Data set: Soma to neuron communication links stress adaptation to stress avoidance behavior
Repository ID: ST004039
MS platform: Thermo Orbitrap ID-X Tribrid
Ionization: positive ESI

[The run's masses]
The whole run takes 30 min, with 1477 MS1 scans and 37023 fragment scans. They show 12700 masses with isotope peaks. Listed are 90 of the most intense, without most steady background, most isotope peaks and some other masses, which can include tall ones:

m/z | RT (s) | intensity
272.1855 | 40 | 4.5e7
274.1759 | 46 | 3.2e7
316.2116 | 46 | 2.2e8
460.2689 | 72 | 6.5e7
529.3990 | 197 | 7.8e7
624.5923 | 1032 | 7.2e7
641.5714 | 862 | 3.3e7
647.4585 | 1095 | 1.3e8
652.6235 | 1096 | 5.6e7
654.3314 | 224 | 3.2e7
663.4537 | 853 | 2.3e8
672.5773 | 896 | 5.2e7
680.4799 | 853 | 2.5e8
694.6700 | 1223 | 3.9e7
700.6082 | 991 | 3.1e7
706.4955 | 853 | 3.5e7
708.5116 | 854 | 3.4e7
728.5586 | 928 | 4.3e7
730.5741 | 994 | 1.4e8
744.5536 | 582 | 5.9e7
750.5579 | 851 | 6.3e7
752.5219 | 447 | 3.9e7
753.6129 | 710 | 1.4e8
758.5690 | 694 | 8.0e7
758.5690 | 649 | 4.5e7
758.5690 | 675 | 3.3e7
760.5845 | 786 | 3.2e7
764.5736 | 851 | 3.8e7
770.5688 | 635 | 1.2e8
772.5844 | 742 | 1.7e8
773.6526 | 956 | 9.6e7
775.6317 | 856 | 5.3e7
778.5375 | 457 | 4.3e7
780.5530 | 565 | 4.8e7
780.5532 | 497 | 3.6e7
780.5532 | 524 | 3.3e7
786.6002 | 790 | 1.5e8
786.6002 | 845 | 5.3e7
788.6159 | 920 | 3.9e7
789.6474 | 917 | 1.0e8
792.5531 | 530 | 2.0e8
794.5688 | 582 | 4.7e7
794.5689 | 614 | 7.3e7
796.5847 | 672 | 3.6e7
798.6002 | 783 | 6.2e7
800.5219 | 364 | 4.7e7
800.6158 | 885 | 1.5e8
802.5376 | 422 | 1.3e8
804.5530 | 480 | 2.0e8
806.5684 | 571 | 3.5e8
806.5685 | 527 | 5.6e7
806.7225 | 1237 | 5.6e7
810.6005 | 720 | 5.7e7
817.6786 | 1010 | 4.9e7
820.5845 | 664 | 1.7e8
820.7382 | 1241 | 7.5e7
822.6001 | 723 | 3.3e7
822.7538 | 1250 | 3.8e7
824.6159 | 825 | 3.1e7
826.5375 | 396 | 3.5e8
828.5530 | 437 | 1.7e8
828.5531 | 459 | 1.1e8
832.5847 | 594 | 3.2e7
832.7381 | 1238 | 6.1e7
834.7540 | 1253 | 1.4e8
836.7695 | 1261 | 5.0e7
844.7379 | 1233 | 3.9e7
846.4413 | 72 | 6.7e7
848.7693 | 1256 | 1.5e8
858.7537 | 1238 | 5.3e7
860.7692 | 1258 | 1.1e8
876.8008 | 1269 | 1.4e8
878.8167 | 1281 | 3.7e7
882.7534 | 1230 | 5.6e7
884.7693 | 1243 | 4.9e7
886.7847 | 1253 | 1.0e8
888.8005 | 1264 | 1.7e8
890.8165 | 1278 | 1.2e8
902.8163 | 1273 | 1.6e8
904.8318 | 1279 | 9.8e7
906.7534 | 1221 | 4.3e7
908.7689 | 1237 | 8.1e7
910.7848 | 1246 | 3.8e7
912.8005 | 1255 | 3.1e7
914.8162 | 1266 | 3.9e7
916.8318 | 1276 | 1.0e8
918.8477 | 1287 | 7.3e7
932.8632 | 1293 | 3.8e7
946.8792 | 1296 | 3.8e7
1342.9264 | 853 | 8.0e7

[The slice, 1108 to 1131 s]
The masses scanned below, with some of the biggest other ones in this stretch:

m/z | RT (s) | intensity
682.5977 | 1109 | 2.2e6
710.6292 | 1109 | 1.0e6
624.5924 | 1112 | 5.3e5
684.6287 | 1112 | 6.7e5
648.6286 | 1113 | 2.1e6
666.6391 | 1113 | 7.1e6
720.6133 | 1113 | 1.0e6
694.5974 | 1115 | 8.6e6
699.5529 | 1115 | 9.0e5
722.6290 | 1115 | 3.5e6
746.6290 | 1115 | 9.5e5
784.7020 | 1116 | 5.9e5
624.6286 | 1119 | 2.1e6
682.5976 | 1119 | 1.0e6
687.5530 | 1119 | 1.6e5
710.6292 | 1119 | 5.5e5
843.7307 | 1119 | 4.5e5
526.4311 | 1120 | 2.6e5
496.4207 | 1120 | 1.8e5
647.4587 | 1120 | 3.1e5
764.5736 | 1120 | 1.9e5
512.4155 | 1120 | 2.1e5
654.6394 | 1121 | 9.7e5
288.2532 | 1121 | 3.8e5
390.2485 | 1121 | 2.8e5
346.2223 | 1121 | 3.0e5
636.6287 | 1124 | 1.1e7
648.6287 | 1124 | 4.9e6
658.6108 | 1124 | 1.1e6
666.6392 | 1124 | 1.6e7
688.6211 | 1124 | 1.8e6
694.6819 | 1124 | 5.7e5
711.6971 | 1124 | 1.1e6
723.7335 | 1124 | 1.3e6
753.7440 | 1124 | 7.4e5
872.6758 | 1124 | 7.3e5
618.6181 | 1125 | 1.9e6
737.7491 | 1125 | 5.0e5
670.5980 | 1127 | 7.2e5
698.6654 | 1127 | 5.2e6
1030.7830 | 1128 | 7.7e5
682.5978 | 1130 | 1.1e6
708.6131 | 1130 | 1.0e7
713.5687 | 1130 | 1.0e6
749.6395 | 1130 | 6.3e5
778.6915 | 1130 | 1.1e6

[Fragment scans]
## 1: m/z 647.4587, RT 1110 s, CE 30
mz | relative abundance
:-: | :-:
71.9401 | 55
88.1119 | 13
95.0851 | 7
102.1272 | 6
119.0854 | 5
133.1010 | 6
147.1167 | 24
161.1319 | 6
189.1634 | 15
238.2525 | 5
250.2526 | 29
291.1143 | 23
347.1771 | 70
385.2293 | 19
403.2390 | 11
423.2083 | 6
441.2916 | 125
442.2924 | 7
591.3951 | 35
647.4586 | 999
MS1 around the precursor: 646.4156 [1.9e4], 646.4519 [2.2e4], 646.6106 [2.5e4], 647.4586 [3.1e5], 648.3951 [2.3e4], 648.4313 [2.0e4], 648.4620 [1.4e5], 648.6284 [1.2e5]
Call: C42H64O3P+; most likely C42H63O3P as [M+H]+. No structure assigned. Confidence 0.72. Class: Benzene and substituted derivatives.
Assigned peaks:
  95.0851 C7H11+
  119.0854 C9H11+
  133.1010 C10H13+
  147.1167 C11H15+
  161.1319 C12H17+
  189.1634 C14H21+
  291.1143 C16H20O3P+
  347.1771 C20H28O3P+
  403.2390 C24H36O3P+
  423.2083 C26H32O3P+
  591.3951 C38H56O3P+ loss of C4H8
  647.4586 C42H64O3P+ precursor
Ranked candidates for C42H63O3P [M+H]+:
  22% Irgafos 168, CC(C)(C)c1ccc(OP(Oc2ccc(C(C)(C)C)cc2C(C)(C)C)Oc2ccc(C(C)(C)C)cc2C(C)(C)C)c(C(C)(C)C)c1
  4% CC(C)(C)c1cc(P(c2cc(C(C)(C)C)c(O)c(C(C)(C)C)c2)c2cc(C(C)(C)C)c(O)c(C(C)(C)C)c2)cc(C(C)(C)C)c1O
  4% tris(3,5-ditert-butylphenyl) phosphite, CC(C)(C)c1cc(OP(Oc2cc(C(C)(C)C)cc(C(C)(C)C)c2)Oc2cc(C(C)(C)C)cc(C(C)(C)C)c2)cc(C(C)(C)C)c1
  70% not listed

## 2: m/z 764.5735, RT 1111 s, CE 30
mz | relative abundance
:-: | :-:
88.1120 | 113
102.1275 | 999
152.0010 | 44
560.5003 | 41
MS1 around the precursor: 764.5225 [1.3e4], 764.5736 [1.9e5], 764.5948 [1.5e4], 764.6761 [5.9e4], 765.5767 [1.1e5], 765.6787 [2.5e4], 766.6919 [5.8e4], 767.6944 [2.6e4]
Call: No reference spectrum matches. No formula scored well. Fragments with one fitting formula: 102.1275 C6H16N+, 88.1120 C5H14N+.

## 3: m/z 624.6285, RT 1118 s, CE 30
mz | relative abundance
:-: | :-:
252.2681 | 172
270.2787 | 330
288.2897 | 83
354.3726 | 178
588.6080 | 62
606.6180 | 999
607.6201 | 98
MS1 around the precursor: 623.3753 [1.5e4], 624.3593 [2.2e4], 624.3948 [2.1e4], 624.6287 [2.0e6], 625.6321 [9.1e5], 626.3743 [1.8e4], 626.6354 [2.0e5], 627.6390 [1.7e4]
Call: C40H82NO3+; most likely C40H81NO3 as [M+H]+. No structure assigned. Confidence 0.99. Class: Sphingolipids.
Assigned peaks:
  252.2681 C17H34N+
  270.2787 C17H36NO+
  288.2897 C17H38NO2+
  354.3726 C23H48NO+
  588.6080 C40H78NO+ loss of 2 H2O
  606.6180 C40H80NO2+ loss of H2O

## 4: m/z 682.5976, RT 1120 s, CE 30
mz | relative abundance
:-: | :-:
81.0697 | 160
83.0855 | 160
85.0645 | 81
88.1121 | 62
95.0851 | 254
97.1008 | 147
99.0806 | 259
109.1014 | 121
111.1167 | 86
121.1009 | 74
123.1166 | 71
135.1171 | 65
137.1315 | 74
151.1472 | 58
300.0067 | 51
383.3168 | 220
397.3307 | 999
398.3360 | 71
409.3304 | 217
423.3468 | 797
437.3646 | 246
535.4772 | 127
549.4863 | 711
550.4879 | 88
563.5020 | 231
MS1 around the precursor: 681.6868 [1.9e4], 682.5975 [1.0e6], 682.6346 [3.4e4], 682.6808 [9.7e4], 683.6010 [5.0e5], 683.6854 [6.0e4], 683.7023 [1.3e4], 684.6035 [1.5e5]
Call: Level 3: TG 38:1 | C41H76O6 | [M+NH4]+.
Assigned peaks:
  81.0697 C6H9+
  83.0855 C6H11+
  85.0645 C5H9O+
  88.1121 C5H14N+
  95.0851 C7H11+
  97.1008 C7H13+
  99.0806 C6H11O+
  109.1014 C8H13+
  111.1167 C8H15+
  121.1009 C9H13+
  123.1166 C9H15+
  135.1171 C10H15+
  137.1315 C10H17+
  151.1472 C11H19+
  397.3307 C24H45O4+
  409.3304 C25H45O4+
  423.3468 C26H47O4+
  549.4863 C35H65O4+
  563.5020 C36H67O4+

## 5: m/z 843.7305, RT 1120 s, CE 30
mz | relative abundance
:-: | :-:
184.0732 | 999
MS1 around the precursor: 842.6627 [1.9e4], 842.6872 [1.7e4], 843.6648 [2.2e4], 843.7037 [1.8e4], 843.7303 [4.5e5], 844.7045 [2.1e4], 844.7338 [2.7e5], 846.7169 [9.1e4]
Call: Level 3: SM 44:1;O2 | C49H99N2O6P | [M+H]+.
Assigned peaks:
  184.0732 C5H15NO4P+

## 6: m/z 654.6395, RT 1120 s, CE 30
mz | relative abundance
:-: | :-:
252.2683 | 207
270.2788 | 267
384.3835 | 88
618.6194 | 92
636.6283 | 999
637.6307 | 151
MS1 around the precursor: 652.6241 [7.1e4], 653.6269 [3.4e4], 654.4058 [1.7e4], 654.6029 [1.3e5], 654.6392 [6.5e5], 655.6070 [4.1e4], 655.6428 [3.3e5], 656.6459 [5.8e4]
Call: C41H84NO4+; most likely C41H83NO4 as [M+H]+. No structure assigned. Confidence 1.00. Class: Sphingolipids.
Assigned peaks:
  252.2683 C17H34N+
  270.2788 C17H36NO+
  384.3835 C24H50NO2+
  636.6283 C41H82NO3+ loss of H2O

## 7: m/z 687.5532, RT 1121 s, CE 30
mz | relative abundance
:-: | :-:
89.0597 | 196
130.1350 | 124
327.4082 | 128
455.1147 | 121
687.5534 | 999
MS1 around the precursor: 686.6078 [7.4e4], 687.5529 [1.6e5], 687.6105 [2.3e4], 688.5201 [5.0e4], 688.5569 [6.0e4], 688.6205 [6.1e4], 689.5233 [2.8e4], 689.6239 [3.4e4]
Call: Comes out with scan 4, and the two masses fit one molecule, C41H76O6, as [M+NH4]+ there and [M+Na]+ here. That would make the ion C41H76NaO6+.

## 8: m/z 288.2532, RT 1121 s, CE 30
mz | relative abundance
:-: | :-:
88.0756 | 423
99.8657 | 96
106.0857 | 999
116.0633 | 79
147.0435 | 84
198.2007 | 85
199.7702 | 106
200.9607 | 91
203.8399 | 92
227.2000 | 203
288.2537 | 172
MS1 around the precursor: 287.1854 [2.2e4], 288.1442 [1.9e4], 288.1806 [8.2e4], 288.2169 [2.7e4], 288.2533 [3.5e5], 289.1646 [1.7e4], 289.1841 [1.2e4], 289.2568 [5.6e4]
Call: [M+H]+ of C16H33NO3: Lauryl diethanolamide, CCCCCCCCCCCC(=O)N(CCO)CCO, or an isomer much like it. Confidence 0.96. Class: Fatty Acyls.
Assigned peaks:
  88.0756 C4H10NO+
  106.0857 C4H12NO2+
  227.2000 C14H27O2+ loss of C2H7NO
  288.2537 C16H34NO3+ precursor
Ranked candidates for C16H33NO3 [M+H]+:
  15% Lauryl diethanolamide, CCCCCCCCCCCC(=O)N(CCO)CCO
  85% not listed

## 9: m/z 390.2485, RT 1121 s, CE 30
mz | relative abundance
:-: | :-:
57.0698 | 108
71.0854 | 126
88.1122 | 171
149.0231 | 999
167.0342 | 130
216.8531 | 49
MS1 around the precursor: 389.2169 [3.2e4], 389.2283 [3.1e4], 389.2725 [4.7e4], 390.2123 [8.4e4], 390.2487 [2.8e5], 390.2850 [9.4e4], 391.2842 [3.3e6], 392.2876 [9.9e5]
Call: Best ion formula, uncertain: C19H36NO7+. Another ion of the same compound would help confirm this. Confidence 0.83.
Assigned peaks:
  57.0698 C4H9+
  71.0854 C5H11+
  88.1122 C5H14N+
  149.0231 C8H5O3+
  167.0342 C8H7O4+

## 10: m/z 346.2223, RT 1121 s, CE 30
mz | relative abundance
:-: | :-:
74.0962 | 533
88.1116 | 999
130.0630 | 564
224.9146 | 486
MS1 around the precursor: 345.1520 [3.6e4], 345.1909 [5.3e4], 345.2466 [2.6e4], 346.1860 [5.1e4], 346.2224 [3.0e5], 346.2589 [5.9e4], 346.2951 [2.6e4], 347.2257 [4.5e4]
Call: Best ion formula, uncertain: C17H32NO6+. A better scan would help confirm this. Confidence 0.89.
Assigned peaks:
  74.0962 C4H12N+
  88.1116 C5H14N+

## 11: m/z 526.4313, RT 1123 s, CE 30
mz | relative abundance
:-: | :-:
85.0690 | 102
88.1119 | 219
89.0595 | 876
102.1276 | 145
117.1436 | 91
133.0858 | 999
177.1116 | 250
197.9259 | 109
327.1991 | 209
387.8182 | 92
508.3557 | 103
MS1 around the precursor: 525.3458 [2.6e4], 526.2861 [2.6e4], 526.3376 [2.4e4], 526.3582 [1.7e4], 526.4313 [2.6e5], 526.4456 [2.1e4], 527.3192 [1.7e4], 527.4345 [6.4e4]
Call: The ion is C27H60NO8+. Confidence 0.94. Class: Organooxygen compounds.

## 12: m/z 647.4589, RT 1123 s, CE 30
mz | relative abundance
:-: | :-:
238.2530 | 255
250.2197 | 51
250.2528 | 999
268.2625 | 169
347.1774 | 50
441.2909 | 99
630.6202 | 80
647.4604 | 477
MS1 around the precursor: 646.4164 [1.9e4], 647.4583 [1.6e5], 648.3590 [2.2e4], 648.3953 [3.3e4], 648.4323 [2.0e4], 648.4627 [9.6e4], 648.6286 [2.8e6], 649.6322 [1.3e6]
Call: Best ion formula, uncertain: C42H64O3P+. A better scan would help confirm this. Much of the strong signal is not assigned to this ion.

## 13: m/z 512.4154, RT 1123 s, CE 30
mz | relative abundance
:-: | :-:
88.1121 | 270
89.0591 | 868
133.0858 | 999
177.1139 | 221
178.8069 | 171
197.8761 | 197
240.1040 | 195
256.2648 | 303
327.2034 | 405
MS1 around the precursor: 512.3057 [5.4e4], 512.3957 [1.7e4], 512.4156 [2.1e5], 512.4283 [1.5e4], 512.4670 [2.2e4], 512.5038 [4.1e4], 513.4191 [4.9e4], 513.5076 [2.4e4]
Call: The ion is C26H58NO8+. Confidence 0.99. Class: Organooxygen compounds.
Assigned peaks:
  89.0591 C4H9O2+
  133.0858 C6H13O3+
  177.1139 C11H15NO+•

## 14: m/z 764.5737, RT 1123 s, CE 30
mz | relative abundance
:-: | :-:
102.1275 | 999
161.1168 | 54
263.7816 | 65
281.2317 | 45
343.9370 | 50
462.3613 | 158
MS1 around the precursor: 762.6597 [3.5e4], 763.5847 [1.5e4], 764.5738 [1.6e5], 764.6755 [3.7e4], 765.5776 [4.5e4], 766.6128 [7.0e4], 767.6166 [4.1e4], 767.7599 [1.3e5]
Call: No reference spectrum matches. No formula scored well. Fragments with one fitting formula: 161.1168 C8H17O3+, 102.1275 C6H16N+.

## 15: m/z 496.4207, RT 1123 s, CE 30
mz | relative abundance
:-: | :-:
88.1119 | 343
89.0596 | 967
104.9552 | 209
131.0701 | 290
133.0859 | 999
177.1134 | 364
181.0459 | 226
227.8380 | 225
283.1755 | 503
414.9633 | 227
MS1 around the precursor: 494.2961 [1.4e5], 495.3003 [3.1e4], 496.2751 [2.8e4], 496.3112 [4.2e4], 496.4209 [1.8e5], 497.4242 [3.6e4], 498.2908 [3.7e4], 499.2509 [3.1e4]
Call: The ion is C26H58NO7+. Confidence 0.92.
Assigned peaks:
  131.0701 C6H11O3+
  283.1755 C12H27O7+

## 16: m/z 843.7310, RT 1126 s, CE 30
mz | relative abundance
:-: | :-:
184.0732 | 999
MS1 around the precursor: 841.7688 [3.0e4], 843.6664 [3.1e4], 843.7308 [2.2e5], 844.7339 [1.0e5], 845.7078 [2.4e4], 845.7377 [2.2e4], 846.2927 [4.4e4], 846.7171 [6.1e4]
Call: Fragments are those of a sphingomyelin. Mass fits SM 44:1;O2, C49H99N2O6P, as [M+H]+.
Assigned peaks:
  184.0732 C5H15NO4P+

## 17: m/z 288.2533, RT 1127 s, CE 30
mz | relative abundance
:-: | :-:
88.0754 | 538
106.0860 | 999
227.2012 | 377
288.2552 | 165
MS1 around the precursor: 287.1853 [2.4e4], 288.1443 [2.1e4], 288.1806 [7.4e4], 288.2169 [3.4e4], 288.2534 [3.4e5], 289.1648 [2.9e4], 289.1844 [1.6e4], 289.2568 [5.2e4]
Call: [M+H]+ of C16H33NO3: Lauryl diethanolamide, CCCCCCCCCCCC(=O)N(CCO)CCO, or an isomer much like it. Confidence 0.99. Class: Fatty Acyls.
Assigned peaks:
  88.0754 C4H10NO+
  106.0860 C4H12NO2+
  288.2552 C16H34NO3+ precursor
Ranked candidates for C16H33NO3 [M+H]+:
  16% Lauryl diethanolamide, CCCCCCCCCCCC(=O)N(CCO)CCO
  84% not listed

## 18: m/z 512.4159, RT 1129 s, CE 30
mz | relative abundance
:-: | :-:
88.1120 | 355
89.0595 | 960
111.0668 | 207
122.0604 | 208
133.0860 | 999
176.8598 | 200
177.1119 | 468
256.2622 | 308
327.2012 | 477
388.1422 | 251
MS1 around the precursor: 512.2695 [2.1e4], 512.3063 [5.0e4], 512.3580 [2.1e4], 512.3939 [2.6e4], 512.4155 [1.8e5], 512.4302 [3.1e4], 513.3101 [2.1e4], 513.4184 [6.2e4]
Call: The ion is C26H58NO8+. Confidence 0.99. Class: Organooxygen compounds.
Assigned peaks:
  89.0595 C4H9O2+
  133.0860 C6H13O3+
  177.1119 C8H17O4+
  256.2622 C16H34NO+
  327.2012 C14H31O8+

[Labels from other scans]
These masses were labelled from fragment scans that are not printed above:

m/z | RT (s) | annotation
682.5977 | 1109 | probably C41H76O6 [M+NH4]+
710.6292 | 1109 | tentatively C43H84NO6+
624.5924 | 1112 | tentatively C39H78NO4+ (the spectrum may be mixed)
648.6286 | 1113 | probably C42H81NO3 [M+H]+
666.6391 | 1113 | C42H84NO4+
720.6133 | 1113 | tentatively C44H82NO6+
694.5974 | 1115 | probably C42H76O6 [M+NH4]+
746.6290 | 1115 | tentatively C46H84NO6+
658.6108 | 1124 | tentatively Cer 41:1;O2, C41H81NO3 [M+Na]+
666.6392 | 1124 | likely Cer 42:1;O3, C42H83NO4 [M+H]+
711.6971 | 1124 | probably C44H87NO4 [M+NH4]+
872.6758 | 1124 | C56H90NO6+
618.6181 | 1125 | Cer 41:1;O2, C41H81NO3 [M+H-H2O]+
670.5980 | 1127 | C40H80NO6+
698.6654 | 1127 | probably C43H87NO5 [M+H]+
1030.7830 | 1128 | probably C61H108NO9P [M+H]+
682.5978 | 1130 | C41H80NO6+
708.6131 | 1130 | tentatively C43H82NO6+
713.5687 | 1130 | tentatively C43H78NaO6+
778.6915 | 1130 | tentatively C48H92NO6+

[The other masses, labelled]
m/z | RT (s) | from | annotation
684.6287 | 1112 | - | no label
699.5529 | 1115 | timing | probably [M+Na]+ of the molecule that gives 694.5974 (C42H76O6)
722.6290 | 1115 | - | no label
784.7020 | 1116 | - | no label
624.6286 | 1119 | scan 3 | probably C40H81NO3 [M+H]+
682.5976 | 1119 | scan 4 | TG 38:1, C41H76O6 [M+NH4]+
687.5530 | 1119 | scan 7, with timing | probably [M+Na]+ of the molecule that gives 682.5976 (TG 38:1)
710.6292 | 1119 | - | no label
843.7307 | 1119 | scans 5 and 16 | SM 44:1;O2, C49H99N2O6P [M+H]+
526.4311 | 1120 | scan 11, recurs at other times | C27H60NO8+ (perhaps background, or a peak's tail)
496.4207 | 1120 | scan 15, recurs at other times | C26H58NO7+ (perhaps background, or a peak's tail)
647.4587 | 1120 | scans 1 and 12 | probably C42H63O3P [M+H]+
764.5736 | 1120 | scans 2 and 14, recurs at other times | no label (perhaps background, or a peak's tail)
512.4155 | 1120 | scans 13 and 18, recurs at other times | C26H58NO8+ (perhaps background, or a peak's tail)
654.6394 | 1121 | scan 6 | probably C41H83NO4 [M+H]+
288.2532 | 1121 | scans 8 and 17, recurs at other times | Lauryl diethanolamide or an isomer, C16H33NO3 [M+H]+, usually a lab contaminant (perhaps background, or a peak's tail)
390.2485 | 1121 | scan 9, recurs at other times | tentatively C19H36NO7+ (perhaps background, or a peak's tail)
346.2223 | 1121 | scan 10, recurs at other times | tentatively C17H32NO6+ (perhaps background, or a peak's tail)
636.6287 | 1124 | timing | probably [M+H]+ of the molecule that gives 618.6181 (Cer 41:1;O2)
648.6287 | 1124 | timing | probably [M+H-H2O]+ of the molecule that gives 666.6392 (likely Cer 42:1;O3)
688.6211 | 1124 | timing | probably [M+Na]+ of the molecule that gives 666.6392 (likely Cer 42:1;O3)
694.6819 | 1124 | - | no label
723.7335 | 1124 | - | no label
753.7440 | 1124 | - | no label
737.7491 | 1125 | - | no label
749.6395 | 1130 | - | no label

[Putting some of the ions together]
- At 1115 s, 2 masses probably come from one molecule, C42H76O6: 694.5974 [M+NH4]+ and 699.5529 [M+Na]+.
- At 1119 s, 2 masses probably come from one molecule, TG 38:1 (C41H76O6): 682.5976 [M+NH4]+ and 687.5530 [M+Na]+.
- At 1124 s, 3 masses probably come from one molecule, likely Cer 42:1;O3 (C42H83NO4): 666.6392 [M+H]+, 688.6211 [M+Na]+ and 648.6287 [M+H-H2O]+.
- At 1125 s, 2 masses probably come from one molecule, Cer 41:1;O2 (C41H81NO3): 618.6181 [M+H-H2O]+ and 636.6287 [M+H]+.